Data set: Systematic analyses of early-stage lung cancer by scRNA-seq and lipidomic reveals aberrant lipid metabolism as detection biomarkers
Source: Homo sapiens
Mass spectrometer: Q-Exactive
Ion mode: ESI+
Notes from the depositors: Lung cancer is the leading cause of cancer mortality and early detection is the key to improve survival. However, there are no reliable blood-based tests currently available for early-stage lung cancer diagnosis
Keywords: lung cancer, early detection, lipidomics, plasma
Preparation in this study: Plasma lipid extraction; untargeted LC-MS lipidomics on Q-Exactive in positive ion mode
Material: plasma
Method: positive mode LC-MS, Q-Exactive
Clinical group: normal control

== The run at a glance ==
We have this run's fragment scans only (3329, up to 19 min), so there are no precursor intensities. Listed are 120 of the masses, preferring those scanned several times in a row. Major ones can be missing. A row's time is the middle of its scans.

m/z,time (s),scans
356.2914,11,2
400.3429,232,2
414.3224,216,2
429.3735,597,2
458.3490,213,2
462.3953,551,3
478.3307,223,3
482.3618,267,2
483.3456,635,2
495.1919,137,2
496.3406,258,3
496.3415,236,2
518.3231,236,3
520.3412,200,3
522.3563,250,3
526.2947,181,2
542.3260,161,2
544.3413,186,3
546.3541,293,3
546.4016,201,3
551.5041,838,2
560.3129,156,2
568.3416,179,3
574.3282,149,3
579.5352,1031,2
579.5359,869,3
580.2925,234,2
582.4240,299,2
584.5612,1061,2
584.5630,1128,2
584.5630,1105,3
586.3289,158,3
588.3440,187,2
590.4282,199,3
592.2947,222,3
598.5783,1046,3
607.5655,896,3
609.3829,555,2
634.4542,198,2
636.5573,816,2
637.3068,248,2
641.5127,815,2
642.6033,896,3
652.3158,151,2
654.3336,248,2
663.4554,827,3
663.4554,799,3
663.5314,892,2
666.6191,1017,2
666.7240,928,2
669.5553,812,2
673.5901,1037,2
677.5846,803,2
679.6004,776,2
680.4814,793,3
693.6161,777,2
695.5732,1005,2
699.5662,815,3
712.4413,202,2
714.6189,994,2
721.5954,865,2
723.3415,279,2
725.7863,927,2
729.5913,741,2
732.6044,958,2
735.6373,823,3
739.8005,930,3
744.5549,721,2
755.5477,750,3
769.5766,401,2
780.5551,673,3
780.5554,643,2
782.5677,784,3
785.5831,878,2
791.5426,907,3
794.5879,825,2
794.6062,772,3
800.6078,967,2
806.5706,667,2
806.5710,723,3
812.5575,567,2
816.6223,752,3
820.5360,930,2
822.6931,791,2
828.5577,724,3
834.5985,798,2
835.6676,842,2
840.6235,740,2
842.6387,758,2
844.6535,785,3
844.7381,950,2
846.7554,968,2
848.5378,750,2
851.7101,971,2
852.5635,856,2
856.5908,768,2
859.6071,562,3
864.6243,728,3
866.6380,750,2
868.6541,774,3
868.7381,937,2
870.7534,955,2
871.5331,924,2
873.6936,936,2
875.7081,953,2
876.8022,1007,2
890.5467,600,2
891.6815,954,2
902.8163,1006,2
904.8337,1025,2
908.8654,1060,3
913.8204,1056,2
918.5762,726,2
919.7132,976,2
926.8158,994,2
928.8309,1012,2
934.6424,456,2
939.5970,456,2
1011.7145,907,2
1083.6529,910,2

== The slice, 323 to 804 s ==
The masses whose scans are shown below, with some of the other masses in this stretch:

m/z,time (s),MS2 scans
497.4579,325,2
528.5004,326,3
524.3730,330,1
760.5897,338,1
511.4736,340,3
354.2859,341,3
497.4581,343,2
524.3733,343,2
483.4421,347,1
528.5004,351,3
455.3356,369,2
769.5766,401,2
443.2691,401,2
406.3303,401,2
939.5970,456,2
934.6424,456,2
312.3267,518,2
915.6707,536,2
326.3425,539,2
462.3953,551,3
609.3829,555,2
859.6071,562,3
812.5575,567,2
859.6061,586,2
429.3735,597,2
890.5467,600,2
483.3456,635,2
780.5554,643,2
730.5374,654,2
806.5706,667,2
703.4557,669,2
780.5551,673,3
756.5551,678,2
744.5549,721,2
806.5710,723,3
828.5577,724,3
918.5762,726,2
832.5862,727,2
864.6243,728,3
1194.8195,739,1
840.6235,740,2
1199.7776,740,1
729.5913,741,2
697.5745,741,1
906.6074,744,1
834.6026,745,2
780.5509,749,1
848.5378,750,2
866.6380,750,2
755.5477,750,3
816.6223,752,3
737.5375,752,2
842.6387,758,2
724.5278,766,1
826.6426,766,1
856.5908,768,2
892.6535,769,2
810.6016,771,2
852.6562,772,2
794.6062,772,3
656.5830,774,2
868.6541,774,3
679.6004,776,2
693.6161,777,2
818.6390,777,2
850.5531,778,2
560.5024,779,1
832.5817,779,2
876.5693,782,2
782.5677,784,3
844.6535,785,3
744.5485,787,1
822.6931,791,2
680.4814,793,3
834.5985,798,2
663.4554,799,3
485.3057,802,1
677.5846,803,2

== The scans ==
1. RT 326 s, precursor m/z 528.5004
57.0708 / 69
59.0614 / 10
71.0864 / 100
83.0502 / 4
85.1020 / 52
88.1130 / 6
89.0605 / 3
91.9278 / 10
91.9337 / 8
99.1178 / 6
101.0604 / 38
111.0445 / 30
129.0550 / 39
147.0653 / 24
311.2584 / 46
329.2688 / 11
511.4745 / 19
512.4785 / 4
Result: Ion formula C32H66NO4+; adduct and structure open.
Peaks: 57.0708 C4H9+; 71.0864 C5H11+; 85.1020 C6H13+; 99.1178 C7H15+; 101.0604 C5H9O2+; 111.0445 C6H7O2+; 129.0550 C6H9O3+; 147.0653 C6H11O4+; 329.2688 C19H37O4+; 511.4745 C32H63O4+ loss of NH3

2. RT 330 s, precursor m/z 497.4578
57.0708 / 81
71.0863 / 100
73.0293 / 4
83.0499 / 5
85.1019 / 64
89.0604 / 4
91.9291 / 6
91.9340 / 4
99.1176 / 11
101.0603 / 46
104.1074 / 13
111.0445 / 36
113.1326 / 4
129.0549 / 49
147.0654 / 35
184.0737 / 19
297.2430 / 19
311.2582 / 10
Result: Ion formula C31H61O4+; adduct and structure open.
Peaks: 57.0708 C4H9+; 71.0863 C5H11+; 83.0499 C5H7O+; 85.1019 C6H13+; 99.1176 C7H15+; 101.0603 C5H9O2+; 111.0445 C6H7O2+; 129.0549 C6H9O3+; 147.0654 C6H11O4+; 297.2430 C18H33O3+; 311.2582 C19H35O3+

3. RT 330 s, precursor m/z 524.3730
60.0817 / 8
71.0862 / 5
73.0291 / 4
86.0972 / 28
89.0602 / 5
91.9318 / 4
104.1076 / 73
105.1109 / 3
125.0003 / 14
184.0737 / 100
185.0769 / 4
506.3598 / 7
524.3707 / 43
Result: [M+H]+ of LPC 18:0, C26H54NO7P (rule-based lipid annotation).
Peaks: 60.0817 C3H10N+; 71.0862 C5H11+; 73.0291 C3H5O2+; 86.0972 C5H12N+; 104.1076 C5H14NO+; 125.0003 C2H6O4P+; 184.0737 C5H15NO4P+; 506.3598 C26H53NO6P+ loss of H2O; 524.3707 C26H55NO7P+ (precursor)

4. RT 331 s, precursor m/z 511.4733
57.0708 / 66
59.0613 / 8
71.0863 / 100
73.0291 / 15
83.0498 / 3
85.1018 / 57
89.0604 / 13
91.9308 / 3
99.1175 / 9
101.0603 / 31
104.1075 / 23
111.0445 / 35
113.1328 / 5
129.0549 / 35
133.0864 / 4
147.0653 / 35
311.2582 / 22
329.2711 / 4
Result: Ion formula C32H63O4+; adduct and structure open.
Peaks: 57.0708 C4H9+; 71.0863 C5H11+; 73.0291 C3H5O2+; 85.1018 C6H13+; 99.1175 C7H15+; 101.0603 C5H9O2+; 111.0445 C6H7O2+; 113.1328 C8H17+; 129.0549 C6H9O3+; 147.0653 C6H11O4+; 311.2582 C19H35O3+

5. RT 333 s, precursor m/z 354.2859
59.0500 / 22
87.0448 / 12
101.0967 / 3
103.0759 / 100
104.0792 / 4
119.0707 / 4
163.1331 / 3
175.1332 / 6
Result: C17H40NO6+; most likely C17H36O6 as [M+NH4]+. No structure assigned. Class: Organooxygen compounds.
Chance of each structure for C17H36O6 [M+NH4]+: CCCCOCCOCCOCOCCOCCOCCCC (0.42); something else (0.58)
Peaks: 59.0500 C3H7O+; 87.0448 C4H7O2+; 103.0759 C5H11O2+; 175.1332 C9H19O3+

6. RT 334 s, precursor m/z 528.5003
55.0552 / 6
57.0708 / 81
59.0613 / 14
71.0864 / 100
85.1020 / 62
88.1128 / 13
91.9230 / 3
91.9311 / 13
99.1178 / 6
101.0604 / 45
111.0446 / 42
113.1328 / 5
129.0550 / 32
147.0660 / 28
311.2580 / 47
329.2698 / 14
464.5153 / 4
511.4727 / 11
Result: Ion formula C32H66NO4+; adduct and structure open.
Peaks: 55.0552 C4H7+; 57.0708 C4H9+; 71.0864 C5H11+; 85.1020 C6H13+; 99.1178 C7H15+; 101.0604 C5H9O2+; 111.0446 C6H7O2+; 113.1328 C8H17+; 129.0550 C6H9O3+; 147.0660 C6H11O4+; 329.2698 C19H37O4+; 511.4727 C32H63O4+ loss of NH3

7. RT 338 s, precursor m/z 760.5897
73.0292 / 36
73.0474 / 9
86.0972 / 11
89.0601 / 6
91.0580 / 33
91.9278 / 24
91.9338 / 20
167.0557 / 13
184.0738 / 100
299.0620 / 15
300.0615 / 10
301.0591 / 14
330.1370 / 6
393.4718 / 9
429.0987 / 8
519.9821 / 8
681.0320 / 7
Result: Lipid: PC 34:1 (C42H82NO8P, [M+H]+). Only the total of carbons and double bonds is known.
Peaks: 73.0292 C3H5O2+; 86.0972 C5H12N+; 184.0738 C5H15NO4P+

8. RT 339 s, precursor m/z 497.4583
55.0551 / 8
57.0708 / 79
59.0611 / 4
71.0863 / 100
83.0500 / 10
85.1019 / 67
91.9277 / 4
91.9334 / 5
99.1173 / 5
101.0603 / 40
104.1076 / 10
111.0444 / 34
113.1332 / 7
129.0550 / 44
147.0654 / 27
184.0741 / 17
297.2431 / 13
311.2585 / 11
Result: Ion formula C31H61O4+; adduct and structure open.
Peaks: 55.0551 C4H7+; 57.0708 C4H9+; 71.0863 C5H11+; 83.0500 C5H7O+; 85.1019 C6H13+; 99.1173 C7H15+; 101.0603 C5H9O2+; 111.0444 C6H7O2+; 113.1332 C8H17+; 129.0550 C6H9O3+; 147.0654 C6H11O4+; 297.2431 C18H33O3+; 311.2585 C19H35O3+

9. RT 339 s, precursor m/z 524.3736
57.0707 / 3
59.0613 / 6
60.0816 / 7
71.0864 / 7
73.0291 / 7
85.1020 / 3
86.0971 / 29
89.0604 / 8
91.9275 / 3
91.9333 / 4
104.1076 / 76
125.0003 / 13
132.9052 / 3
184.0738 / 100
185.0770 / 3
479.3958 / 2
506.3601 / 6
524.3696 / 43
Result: Level 3: LPC 18:0 | C26H54NO7P | [M+H]+. Branching and the place of the chain on the backbone are not determined.
Peaks: 60.0816 C3H10N+; 71.0864 C5H11+; 73.0291 C3H5O2+; 86.0971 C5H12N+; 104.1076 C5H14NO+; 125.0003 C2H6O4P+; 184.0738 C5H15NO4P+; 506.3601 C26H53NO6P+ loss of H2O; 524.3696 C26H55NO7P+ (precursor)

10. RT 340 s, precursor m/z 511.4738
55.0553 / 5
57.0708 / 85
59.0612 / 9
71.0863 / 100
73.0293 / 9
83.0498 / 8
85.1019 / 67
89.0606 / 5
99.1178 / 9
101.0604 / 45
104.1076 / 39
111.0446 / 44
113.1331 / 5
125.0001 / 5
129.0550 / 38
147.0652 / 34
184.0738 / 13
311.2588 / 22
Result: Ion formula C32H63O4+; adduct and structure open.
Peaks: 55.0553 C4H7+; 57.0708 C4H9+; 71.0863 C5H11+; 73.0293 C3H5O2+; 83.0498 C5H7O+; 85.1019 C6H13+; 99.1178 C7H15+; 101.0604 C5H9O2+; 111.0446 C6H7O2+; 113.1331 C8H17+; 129.0550 C6H9O3+; 147.0652 C6H11O4+; 311.2588 C19H35O3+

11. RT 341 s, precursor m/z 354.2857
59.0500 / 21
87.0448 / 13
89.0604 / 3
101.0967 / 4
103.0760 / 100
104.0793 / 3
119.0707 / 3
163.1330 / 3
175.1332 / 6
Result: C17H40NO6+; most likely C17H36O6 as [M+NH4]+. No structure assigned.
Chance of each structure for C17H36O6 [M+NH4]+: CCCCOCCOCCOCOCCOCCOCCCC (0.42); something else (0.58)
Peaks: 59.0500 C3H7O+; 87.0448 C4H7O2+; 103.0760 C5H11O2+; 175.1332 C9H19O3+

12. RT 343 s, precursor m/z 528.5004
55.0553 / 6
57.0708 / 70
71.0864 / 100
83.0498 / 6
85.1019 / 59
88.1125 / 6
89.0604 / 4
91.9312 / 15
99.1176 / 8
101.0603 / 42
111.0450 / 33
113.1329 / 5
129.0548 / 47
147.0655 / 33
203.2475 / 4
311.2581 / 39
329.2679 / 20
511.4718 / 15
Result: Ion formula C32H66NO4+; adduct and structure open.
Peaks: 55.0553 C4H7+; 57.0708 C4H9+; 71.0864 C5H11+; 83.0498 C5H7O+; 85.1019 C6H13+; 99.1176 C7H15+; 101.0603 C5H9O2+; 111.0450 C6H7O2+; 113.1329 C8H17+; 129.0548 C6H9O3+; 147.0655 C6H11O4+; 329.2679 C19H37O4+; 511.4718 C32H63O4+ loss of NH3

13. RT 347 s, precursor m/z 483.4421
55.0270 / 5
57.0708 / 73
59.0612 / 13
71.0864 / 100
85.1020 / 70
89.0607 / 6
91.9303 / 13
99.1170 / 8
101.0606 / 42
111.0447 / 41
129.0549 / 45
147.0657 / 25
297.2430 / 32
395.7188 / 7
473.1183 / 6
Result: C30H59O4+; most likely C30H58O4 as [M+H]+. No structure assigned.
Chance of each structure for C30H58O4 [M+H]+: bis(10-methylundecyl) hexanedioate, CC(C)CCCCCCCCCOC(=O)CCCCC(=O)OCCCCCCCCCC(C)C (0.24); didodecyl hexanedioate, CCCCCCCCCCCCOC(=O)CCCCC(=O)OCCCCCCCCCCCC (0.09); bis(2-ethyldecyl) hexanedioate, CCCCCCCCC(CC)COC(=O)CCCCC(=O)OCC(CC)CCCCCCCC (0.05); bis(2-butyloctyl) hexanedioate, CCCCCCC(CCCC)COC(=O)CCCCC(=O)OCC(CCCC)CCCCCC (0.04); something else (0.58)
Peaks: 57.0708 C4H9+; 71.0864 C5H11+; 85.1020 C6H13+; 99.1170 C7H15+; 101.0606 C5H9O2+; 111.0447 C6H7O2+; 129.0549 C6H9O3+; 147.0657 C6H11O4+; 297.2430 C18H33O3+

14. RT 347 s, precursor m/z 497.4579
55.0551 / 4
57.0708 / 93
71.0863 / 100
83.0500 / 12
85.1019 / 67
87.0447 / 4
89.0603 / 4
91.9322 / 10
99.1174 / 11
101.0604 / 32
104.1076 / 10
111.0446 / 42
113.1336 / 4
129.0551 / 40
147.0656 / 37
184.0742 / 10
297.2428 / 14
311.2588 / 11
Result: Ion formula C31H61O4+; adduct and structure open.
Peaks: 57.0708 C4H9+; 71.0863 C5H11+; 83.0500 C5H7O+; 85.1019 C6H13+; 87.0447 C4H7O2+; 99.1174 C7H15+; 101.0604 C5H9O2+; 111.0446 C6H7O2+; 113.1336 C8H17+; 129.0551 C6H9O3+; 147.0656 C6H11O4+; 297.2428 C18H33O3+; 311.2588 C19H35O3+

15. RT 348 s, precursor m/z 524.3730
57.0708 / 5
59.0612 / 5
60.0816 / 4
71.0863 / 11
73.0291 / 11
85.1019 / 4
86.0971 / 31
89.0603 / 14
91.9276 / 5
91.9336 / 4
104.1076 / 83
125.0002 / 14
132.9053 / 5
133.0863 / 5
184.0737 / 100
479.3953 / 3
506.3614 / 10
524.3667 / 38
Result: [M+H]+ of LPC 18:0, C26H54NO7P (rule-based lipid annotation). Branching and the place of the chain on the backbone are not determined.
Peaks: 57.0708 C4H9+; 60.0816 C3H10N+; 71.0863 C5H11+; 73.0291 C3H5O2+; 86.0971 C5H12N+; 104.1076 C5H14NO+; 125.0002 C2H6O4P+; 184.0737 C5H15NO4P+; 506.3614 C26H53NO6P+ loss of H2O

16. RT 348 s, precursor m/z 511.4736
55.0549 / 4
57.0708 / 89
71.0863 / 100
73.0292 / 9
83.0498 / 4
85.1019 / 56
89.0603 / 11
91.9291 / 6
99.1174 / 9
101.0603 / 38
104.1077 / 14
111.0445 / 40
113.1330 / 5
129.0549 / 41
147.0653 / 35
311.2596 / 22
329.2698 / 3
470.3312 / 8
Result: Ion formula C32H63O4+; adduct and structure open.
Peaks: 57.0708 C4H9+; 71.0863 C5H11+; 73.0292 C3H5O2+; 83.0498 C5H7O+; 85.1019 C6H13+; 99.1174 C7H15+; 101.0603 C5H9O2+; 111.0445 C6H7O2+; 113.1330 C8H17+; 129.0549 C6H9O3+; 147.0653 C6H11O4+; 311.2596 C19H35O3+

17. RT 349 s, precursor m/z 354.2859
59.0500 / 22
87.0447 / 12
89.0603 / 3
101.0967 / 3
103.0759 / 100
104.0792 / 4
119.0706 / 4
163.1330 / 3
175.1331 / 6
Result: C17H40NO6+; most likely C17H36O6 as [M+NH4]+. No structure assigned.
Chance of each structure for C17H36O6 [M+NH4]+: CCCCOCCOCCOCOCCOCCOCCCC (0.42); something else (0.58)
Peaks: 59.0500 C3H7O+; 87.0447 C4H7O2+; 103.0759 C5H11O2+; 175.1331 C9H19O3+

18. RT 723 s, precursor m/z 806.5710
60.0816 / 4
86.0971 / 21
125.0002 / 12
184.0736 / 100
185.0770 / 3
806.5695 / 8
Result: Level 3: PC 38:6 | C46H80NO8P | [M+H]+. Sum composition; the individual chains are not resolved.
Peaks: 60.0816 C3H10N+; 86.0971 C5H12N+; 125.0002 C2H6O4P+; 184.0736 C5H15NO4P+; 806.5695 C46H81NO8P+ (precursor)

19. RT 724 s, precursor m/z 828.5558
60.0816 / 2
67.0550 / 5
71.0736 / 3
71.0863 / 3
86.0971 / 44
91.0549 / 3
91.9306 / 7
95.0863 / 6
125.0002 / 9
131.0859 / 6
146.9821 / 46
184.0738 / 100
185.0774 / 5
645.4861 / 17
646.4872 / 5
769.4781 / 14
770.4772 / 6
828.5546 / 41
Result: Elutes with scan 18, and the two masses fit one molecule, C46H80NO8P, as [M+H]+ there and [M+Na]+ here. That would make the ion C46H80NNaO8P+.
Peaks: 67.0550 C5H7+; 86.0971 C5H12N+; 95.0863 C7H11+; 131.0859 C10H11+; 146.9821 C2H5NaO4P+; 769.4781 C43H71NaO8P+ loss of C3H9N; 770.4772 C42H70NNaO8P+ loss of C4H10; 828.5546 C46H80NNaO8P+ (precursor)

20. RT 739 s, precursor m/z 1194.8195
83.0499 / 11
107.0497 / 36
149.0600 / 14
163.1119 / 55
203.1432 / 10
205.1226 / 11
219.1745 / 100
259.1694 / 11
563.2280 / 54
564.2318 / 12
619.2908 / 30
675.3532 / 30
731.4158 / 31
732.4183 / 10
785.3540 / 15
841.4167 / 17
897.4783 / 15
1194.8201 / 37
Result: Likely Antioxidant 1010, CC(C)(C)c1cc(CCC(=O)OCC(COC(=O)CCc2cc(C(C)(C)C)c(O)c(C(C)(C)C)c2)(COC(=O)CCc2cc(C(C)(C)C)c(O)c(C(C)(C)C)c2)COC(=O)CCc2cc(C(C)(C)C)c(O)c(C(C)(C)C)c2)cc(C(C)(C)C)c1O (C73H108O12, [M+NH4]+).
Chance of each structure for C73H108O12 [M+NH4]+: Antioxidant 1010, CC(C)(C)c1cc(CCC(=O)OCC(COC(=O)CCc2cc(C(C)(C)C)c(O)c(C(C)(C)C)c2)(COC(=O)CCc2cc(C(C)(C)C)c(O)c(C(C)(C)C)c2)COC(=O)CCc2cc(C(C)(C)C)c(O)c(C(C)(C)C)c2)cc(C(C)(C)C)c1O (0.83); something else (0.17)
Peaks: 83.0499 C5H7O+; 107.0497 C7H7O+ hydroxybenzyl; 149.0600 C9H9O2+; 163.1119 C11H15O+; 203.1432 C14H19O+; 205.1226 C13H17O2+; 219.1745 C15H23O+ (*Cc1cc(C(C)(C)C)c(O)c(C(C)(C)C)c1); 259.1694 C17H23O2+; 675.3532 C40H51O9+; 731.4158 C44H59O9+; 785.3540 C45H53O12+; 841.4167 C49H61O12+; 897.4783 C53H69O12+; 1194.8201 C73H112NO12+ (precursor)

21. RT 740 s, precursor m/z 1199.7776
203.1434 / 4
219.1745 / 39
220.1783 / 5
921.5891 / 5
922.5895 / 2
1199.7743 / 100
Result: Appears at about the same time as scan 20, and together they fit one molecule, C73H108O12, as [M+NH4]+ there and [M+Na]+ here. Best structure, with high confidence: Antioxidant 1010, CC(C)(C)c1cc(CCC(=O)OCC(COC(=O)CCc2cc(C(C)(C)C)c(O)c(C(C)(C)C)c2)(COC(=O)CCc2cc(C(C)(C)C)c(O)c(C(C)(C)C)c2)COC(=O)CCc2cc(C(C)(C)C)c(O)c(C(C)(C)C)c2)cc(C(C)(C)C)c1O (C73H108O12, [M+Na]+).
Chance of each structure for C73H108O12 [M+Na]+: Antioxidant 1010, CC(C)(C)c1cc(CCC(=O)OCC(COC(=O)CCc2cc(C(C)(C)C)c(O)c(C(C)(C)C)c2)(COC(=O)CCc2cc(C(C)(C)C)c(O)c(C(C)(C)C)c2)COC(=O)CCc2cc(C(C)(C)C)c(O)c(C(C)(C)C)c2)cc(C(C)(C)C)c1O (0.96); something else (0.04)
Peaks: 203.1434 C14H19O+; 1199.7743 C73H108NaO12+ (precursor)

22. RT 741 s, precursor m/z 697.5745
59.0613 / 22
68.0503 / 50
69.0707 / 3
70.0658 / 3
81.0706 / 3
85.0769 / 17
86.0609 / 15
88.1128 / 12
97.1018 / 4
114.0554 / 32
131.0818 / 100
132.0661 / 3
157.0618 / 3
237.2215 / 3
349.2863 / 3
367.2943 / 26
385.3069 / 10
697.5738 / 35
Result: Level 4: C40H76N2O7 | [M+H]+.
Peaks: 59.0613 C2H7N2+; 68.0503 C4H6N+; 85.0769 C4H9N2+; 86.0609 C4H8NO+; 88.1128 C5H14N+; 114.0554 C5H8NO2+; 131.0818 C5H11N2O2+; 385.3069 C21H41N2O4+; 697.5738 C40H77N2O7+ (precursor)

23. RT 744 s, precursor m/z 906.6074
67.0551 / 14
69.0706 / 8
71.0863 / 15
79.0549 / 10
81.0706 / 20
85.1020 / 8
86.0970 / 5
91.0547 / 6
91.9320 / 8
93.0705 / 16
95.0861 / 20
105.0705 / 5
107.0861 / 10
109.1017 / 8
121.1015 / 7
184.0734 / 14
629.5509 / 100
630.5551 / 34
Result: Fragments are those of a phosphatidylinositol. Mass fits PI 38:3, C47H85O13P, as [M+NH4]+.
Peaks: 67.0551 C5H7+; 69.0706 C5H9+; 71.0863 C5H11+; 79.0549 C6H7+; 81.0706 C6H9+; 85.1020 C6H13+; 91.0547 C7H7+; 93.0705 C7H9+; 95.0861 C7H11+; 105.0705 C8H9+; 107.0861 C8H11+; 109.1017 C8H13+; 121.1015 C9H13+; 629.5509 C41H73O4+

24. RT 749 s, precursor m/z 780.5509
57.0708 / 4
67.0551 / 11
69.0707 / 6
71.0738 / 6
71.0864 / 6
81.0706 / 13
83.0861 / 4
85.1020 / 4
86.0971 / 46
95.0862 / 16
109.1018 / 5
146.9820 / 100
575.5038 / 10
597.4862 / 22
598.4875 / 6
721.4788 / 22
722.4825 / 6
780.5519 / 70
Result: Ion formula C42H80NNaO8P+; adduct and structure open.
Peaks: 57.0708 C4H9+; 67.0551 C5H7+; 69.0707 C5H9+; 71.0864 C5H11+; 81.0706 C6H9+; 83.0861 C6H11+; 86.0971 C5H12N+; 95.0862 C7H11+; 109.1018 C8H13+; 146.9820 C2H5NaO4P+; 721.4788 C39H71NaO8P+ loss of C3H9N; 780.5519 C42H80NNaO8P+ (precursor)

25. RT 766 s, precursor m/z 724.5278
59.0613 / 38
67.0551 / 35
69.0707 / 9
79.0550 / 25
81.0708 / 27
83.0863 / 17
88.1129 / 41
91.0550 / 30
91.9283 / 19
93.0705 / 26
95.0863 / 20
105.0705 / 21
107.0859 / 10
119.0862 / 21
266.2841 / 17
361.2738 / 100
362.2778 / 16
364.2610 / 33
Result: Ion formula C41H75NO7P+; adduct and structure open.
Peaks: 67.0551 C5H7+; 69.0707 C5H9+; 79.0550 C6H7+; 81.0708 C6H9+; 83.0863 C6H11+; 88.1129 C5H14N+; 91.0550 C7H7+; 93.0705 C7H9+; 95.0863 C7H11+; 105.0705 C8H9+; 107.0859 C8H11+; 119.0862 C9H11+; 266.2841 C18H36N+; 361.2738 C23H37O3+; 364.2610 C18H39NO4P+

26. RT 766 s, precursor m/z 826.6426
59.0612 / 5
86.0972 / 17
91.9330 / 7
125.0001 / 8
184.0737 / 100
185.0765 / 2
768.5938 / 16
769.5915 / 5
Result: By mass alone: 86.0972 C5H12N+, 59.0612 C2H7N2+. No formula scored well. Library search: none.

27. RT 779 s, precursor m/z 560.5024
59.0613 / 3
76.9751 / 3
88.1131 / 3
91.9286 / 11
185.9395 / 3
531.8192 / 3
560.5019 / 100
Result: Ion formula C34H67NNaO3+; adduct and structure open. This ion alone may not settle the call.

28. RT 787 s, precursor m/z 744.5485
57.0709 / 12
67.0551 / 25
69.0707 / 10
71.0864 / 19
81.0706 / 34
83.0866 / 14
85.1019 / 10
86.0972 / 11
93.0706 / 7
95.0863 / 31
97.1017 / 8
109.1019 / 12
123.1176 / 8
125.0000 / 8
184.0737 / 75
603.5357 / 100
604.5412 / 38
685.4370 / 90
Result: By mass alone: 123.1176 C9H15+, 109.1019 C8H13+, 97.1017 C7H13+, 95.0863 C7H11+, 93.0706 C7H9+, 86.0972 C5H12N+, 85.1019 C6H13+, 83.0866 C6H11+, 81.0706 C6H9+, 71.0864 C5H11+, 69.0707 C5H9+, 67.0551 C5H7+, 57.0709 C4H9+. No formula scored well. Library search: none.

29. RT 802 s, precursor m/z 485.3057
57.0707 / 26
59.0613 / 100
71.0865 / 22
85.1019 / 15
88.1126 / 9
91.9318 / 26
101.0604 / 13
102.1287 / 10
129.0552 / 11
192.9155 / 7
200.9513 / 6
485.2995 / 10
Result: By mass alone: 102.1287 C6H16N+, 88.1126 C5H14N+, 85.1019 C6H13+, 71.0865 C5H11+, 59.0613 C2H7N2+, 57.0707 C4H9+. Ranked ion formulas (unconfirmed): C25H45N2O5S+, score 0.27. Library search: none.

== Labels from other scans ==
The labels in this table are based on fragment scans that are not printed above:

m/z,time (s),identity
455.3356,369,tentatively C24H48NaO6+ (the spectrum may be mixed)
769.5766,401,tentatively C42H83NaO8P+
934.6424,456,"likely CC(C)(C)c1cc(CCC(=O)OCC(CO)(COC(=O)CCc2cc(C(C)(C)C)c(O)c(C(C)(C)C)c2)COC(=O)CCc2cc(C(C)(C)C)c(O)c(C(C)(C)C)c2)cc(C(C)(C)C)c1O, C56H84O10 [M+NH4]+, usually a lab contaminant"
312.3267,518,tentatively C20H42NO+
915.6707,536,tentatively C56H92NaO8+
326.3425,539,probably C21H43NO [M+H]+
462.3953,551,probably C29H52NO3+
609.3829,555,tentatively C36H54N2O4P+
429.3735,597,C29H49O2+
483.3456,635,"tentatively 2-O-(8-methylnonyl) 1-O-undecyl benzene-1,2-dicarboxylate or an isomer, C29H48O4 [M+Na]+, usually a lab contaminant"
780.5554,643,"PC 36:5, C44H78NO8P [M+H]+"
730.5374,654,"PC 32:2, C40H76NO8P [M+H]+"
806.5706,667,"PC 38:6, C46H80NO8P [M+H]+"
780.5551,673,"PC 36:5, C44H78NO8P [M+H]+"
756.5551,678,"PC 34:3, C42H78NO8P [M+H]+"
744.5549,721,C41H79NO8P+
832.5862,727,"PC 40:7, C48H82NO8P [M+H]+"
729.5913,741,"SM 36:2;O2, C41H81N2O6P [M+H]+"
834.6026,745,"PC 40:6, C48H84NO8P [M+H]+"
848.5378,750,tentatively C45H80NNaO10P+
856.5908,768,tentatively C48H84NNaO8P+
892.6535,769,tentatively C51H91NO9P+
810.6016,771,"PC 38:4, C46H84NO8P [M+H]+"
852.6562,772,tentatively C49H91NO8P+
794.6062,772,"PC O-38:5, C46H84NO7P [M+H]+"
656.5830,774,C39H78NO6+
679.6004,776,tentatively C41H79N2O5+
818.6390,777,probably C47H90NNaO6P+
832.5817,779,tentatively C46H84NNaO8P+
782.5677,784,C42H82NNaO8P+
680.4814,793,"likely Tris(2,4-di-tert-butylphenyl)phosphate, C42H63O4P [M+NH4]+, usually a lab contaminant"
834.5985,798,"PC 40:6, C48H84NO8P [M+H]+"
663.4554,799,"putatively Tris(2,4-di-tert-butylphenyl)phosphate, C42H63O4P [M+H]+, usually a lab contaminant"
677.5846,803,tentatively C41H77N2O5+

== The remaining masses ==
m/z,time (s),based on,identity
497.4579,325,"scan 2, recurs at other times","C31H61O4+ (perhaps background, or a peak's tail)"
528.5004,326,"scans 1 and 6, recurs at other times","C32H66NO4+ (perhaps background, or a peak's tail)"
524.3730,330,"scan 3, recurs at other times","LPC 18:0, C26H54NO7P [M+H]+ (perhaps background, or a peak's tail)"
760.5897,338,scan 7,"PC 34:1, C42H82NO8P [M+H]+"
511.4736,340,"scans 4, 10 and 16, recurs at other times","C32H63O4+ (perhaps background, or a peak's tail)"
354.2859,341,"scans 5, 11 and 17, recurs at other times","probably C17H36O6 [M+NH4]+ (perhaps background, or a peak's tail)"
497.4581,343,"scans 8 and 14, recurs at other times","C31H61O4+ (perhaps background, or a peak's tail)"
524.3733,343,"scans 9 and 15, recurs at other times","LPC 18:0, C26H54NO7P [M+H]+ (perhaps background, or a peak's tail)"
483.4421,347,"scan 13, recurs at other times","probably C30H58O4 [M+H]+ (perhaps background, or a peak's tail)"
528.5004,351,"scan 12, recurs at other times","C32H66NO4+ (perhaps background, or a peak's tail)"
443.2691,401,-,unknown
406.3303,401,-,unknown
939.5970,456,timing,"probably [M+Na]+ of the molecule that gives 934.6424 (C56H84O10), usually a lab contaminant"
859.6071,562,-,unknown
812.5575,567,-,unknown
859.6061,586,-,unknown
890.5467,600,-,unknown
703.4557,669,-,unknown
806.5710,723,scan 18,"PC 38:6, C46H80NO8P [M+H]+"
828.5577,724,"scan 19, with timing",probably [M+Na]+ of the molecule that gives 806.5710 (PC 38:6)
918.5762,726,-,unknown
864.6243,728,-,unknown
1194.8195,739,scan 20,"likely Antioxidant 1010, C73H108O12 [M+NH4]+, usually a lab contaminant"
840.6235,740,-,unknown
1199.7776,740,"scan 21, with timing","probably [M+Na]+ of the molecule that gives 1194.8195 (likely Antioxidant 1010), usually a lab contaminant"
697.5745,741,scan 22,probably C40H76N2O7 [M+H]+
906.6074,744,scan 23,"PI 38:3, C47H85O13P [M+NH4]+"
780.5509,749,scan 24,C42H80NNaO8P+
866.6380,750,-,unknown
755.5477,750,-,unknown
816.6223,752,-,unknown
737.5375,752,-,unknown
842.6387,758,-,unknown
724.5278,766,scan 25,C41H75NO7P+
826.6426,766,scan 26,unknown
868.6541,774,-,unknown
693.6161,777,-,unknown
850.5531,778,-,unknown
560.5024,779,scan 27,probably C34H67NNaO3+
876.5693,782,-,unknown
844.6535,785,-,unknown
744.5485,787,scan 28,unknown
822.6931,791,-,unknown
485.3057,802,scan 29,unknown

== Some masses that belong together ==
- At 456 s, 2 masses probably come from one molecule, likely CC(C)(C)c1cc(CCC(=O)OCC(CO)(COC(=O)CCc2cc(C(C)(C)C)c(O)c(C(C)(C)C)c2)COC(=O)CCc2cc(C(C)(C)C)c(O)c(C(C)(C)C)c2)cc(C(C)(C)C)c1O (C56H84O10), usually a lab contaminant: 934.6424 [M+NH4]+ and 939.5970 [M+Na]+.
- At 723 s, 2 masses probably come from one molecule, PC 38:6 (C46H80NO8P): 806.5710 [M+H]+ and 828.5577 [M+Na]+.
- At 739 s, 2 masses probably come from one molecule, likely Antioxidant 1010 (C73H108O12), usually a lab contaminant: 1194.8195 [M+NH4]+ and 1199.7776 [M+Na]+.